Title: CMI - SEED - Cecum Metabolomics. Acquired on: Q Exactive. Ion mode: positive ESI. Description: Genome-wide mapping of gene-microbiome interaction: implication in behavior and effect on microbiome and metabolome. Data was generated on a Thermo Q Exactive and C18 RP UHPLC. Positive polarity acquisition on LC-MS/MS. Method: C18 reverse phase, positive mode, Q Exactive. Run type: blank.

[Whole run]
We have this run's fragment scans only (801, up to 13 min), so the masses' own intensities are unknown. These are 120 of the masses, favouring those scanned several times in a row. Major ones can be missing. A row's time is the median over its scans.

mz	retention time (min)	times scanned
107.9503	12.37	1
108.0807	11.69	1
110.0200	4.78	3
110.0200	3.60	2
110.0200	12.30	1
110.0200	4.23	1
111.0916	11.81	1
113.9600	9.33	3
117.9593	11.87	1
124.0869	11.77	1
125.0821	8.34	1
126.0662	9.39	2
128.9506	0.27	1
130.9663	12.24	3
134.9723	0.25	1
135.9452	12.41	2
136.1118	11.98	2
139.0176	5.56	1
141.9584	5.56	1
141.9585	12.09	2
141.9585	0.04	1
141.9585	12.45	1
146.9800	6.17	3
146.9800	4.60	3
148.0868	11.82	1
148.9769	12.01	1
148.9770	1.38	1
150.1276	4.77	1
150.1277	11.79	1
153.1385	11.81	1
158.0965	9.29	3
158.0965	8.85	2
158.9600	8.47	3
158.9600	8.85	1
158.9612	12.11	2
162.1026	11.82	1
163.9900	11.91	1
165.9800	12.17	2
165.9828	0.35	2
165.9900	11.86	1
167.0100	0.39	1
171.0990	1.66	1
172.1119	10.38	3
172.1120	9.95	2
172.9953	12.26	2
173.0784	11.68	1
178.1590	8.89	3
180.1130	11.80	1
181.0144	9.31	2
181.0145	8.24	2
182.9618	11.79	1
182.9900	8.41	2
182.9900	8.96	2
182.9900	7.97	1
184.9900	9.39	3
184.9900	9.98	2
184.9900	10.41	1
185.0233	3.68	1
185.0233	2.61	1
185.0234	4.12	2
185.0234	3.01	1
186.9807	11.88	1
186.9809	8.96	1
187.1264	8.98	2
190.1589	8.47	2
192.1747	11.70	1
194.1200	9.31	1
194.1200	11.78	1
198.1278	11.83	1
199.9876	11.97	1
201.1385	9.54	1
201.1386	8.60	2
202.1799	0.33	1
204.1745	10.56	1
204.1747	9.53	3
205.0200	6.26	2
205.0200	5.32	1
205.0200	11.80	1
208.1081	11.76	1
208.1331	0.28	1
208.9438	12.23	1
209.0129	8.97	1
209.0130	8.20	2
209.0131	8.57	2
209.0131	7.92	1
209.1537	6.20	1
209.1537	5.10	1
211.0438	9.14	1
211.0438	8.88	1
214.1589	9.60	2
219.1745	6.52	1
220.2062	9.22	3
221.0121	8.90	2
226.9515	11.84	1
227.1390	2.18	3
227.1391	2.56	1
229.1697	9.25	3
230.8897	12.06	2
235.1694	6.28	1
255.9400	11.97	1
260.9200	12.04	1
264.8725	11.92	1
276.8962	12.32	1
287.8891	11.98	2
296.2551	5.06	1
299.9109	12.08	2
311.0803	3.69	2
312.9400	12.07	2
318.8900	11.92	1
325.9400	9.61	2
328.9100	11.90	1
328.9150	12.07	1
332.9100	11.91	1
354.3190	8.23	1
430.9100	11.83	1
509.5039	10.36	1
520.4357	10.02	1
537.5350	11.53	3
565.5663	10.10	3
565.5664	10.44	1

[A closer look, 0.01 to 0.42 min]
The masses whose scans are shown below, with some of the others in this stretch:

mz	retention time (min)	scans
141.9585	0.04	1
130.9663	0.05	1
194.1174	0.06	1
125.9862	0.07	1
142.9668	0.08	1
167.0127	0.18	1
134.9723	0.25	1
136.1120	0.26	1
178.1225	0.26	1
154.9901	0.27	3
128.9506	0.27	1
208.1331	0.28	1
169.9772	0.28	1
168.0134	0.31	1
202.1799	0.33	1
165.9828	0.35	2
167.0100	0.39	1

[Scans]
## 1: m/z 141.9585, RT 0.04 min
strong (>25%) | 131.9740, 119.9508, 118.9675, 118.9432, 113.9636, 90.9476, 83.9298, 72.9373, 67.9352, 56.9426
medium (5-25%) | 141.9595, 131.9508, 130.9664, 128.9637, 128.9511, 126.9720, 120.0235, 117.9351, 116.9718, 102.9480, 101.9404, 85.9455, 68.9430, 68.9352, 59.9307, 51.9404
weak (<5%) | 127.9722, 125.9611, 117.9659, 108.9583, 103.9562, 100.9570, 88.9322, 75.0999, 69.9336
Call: Reads as inorganic or metal-containing ion.

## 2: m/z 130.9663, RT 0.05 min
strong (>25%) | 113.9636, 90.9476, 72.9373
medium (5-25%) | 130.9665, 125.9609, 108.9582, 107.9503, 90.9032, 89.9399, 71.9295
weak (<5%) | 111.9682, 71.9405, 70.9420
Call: Reads as inorganic or metal-containing ion.

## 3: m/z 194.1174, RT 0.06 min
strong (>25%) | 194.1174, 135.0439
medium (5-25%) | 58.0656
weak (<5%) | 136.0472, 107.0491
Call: [M]+ of C11H16NO2; best candidate, uncertain: (4-carboxyphenyl)methyl-trimethylazanium, C[N+](C)(C)Cc1ccc(C(=O)O)cc1.
Possible structures for C11H16NO2 [M]+ (probability): (4-carboxyphenyl)methyl-trimethylazanium, C[N+](C)(C)Cc1ccc(C(=O)O)cc1 0.58 | (3-carboxyphenyl)methyl-trimethylazanium, C[N+](C)(C)Cc1cccc(C(=O)O)c1 0.06 | something else 0.36
Fragment ions: m/z 194.1174 precursor | m/z 135.0439 C8H7O2+ | m/z 107.0491 C7H7O+ | m/z 58.0656 C3H8N+

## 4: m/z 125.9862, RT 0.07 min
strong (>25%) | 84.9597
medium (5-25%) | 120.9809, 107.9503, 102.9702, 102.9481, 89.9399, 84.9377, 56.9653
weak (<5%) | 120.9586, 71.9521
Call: Reads as inorganic or metal-containing ion.

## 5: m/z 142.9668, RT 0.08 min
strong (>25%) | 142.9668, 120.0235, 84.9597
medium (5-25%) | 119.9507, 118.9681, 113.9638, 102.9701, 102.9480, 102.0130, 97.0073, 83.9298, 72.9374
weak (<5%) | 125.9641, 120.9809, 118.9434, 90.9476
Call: Reads as inorganic or metal-containing ion.

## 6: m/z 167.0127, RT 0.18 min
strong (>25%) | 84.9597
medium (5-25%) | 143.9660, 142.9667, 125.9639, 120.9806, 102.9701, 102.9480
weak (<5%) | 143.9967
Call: Reads as inorganic or metal-containing ion.

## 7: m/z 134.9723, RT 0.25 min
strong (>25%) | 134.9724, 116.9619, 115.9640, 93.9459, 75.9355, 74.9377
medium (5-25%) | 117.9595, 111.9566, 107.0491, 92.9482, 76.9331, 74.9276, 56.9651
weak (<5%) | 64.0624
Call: Reads as inorganic or metal-containing ion.

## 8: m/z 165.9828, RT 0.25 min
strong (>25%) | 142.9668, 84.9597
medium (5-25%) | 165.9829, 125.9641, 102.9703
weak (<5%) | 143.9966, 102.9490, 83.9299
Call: Reads as inorganic or metal-containing ion.

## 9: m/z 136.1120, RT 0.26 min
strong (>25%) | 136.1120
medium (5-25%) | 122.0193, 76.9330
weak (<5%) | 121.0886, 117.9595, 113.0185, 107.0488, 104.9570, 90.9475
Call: Composition C9H14N+; not identified further.

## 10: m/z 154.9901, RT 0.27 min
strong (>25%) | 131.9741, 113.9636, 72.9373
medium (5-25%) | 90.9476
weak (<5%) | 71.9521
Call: Reads as inorganic or metal-containing ion.

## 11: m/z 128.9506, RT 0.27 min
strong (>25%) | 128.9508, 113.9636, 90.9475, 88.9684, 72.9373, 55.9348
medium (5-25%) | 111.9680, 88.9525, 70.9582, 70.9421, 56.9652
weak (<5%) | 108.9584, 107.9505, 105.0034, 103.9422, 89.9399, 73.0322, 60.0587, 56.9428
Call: Reads as inorganic or metal-containing ion.

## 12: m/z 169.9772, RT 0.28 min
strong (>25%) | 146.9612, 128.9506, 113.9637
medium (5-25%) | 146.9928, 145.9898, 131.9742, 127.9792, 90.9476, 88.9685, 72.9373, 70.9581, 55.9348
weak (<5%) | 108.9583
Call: Reads as inorganic or metal-containing ion.

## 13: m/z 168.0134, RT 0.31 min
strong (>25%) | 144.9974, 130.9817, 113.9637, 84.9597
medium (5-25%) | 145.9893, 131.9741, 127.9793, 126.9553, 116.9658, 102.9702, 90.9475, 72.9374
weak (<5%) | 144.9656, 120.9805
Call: Reads as inorganic or metal-containing ion.

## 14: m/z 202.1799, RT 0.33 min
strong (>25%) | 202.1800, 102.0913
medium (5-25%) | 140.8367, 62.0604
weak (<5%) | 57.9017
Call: [M+H]+ of C11H23NO2; best candidate, uncertain: 4-Hydroxy-1-(2-hydroxyethyl)-2,2,6,6-tetramethylpiperidine, CC1(C)CC(O)CC(C)(C)N1CCO.
Possible structures for C11H23NO2 [M+H]+ (probability): 4-Hydroxy-1-(2-hydroxyethyl)-2,2,6,6-tetramethylpiperidine, CC1(C)CC(O)CC(C)(C)N1CCO 0.65 | something else 0.35
Fragment ions: m/z 202.1800 precursor | m/z 102.0913 C5H12NO+ | m/z 62.0604 C2H8NO+

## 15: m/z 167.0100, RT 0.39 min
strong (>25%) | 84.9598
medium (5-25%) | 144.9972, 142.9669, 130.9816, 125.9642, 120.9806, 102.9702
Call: Reads as inorganic or metal-containing ion.

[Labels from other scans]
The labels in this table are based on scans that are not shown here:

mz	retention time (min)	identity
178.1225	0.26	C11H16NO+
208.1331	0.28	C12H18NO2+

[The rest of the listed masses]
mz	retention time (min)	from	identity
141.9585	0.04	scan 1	probably an inorganic or metal-containing ion
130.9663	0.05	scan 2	probably an inorganic or metal-containing ion
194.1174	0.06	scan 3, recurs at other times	tentatively (4-carboxyphenyl)methyl-trimethylazanium, C11H16NO2 [M]+, usually a lab contaminant (perhaps background, or a peak's tail)
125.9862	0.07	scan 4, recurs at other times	probably an inorganic or metal-containing ion (perhaps background, or a peak's tail)
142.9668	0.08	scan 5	probably an inorganic or metal-containing ion
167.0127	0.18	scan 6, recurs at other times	probably an inorganic or metal-containing ion (perhaps background, or a peak's tail)
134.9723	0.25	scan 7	probably an inorganic or metal-containing ion
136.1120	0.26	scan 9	probably C9H14N+
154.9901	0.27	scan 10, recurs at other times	probably an inorganic or metal-containing ion (perhaps background, or a peak's tail)
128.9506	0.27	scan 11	probably an inorganic or metal-containing ion
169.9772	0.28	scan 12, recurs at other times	probably an inorganic or metal-containing ion (perhaps background, or a peak's tail)
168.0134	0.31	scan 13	probably an inorganic or metal-containing ion
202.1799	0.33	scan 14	tentatively 4-Hydroxy-1-(2-hydroxyethyl)-2,2,6,6-tetramethylpiperidine, C11H23NO2 [M+H]+, usually a lab contaminant
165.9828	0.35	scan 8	probably an inorganic or metal-containing ion
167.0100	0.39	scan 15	probably an inorganic or metal-containing ion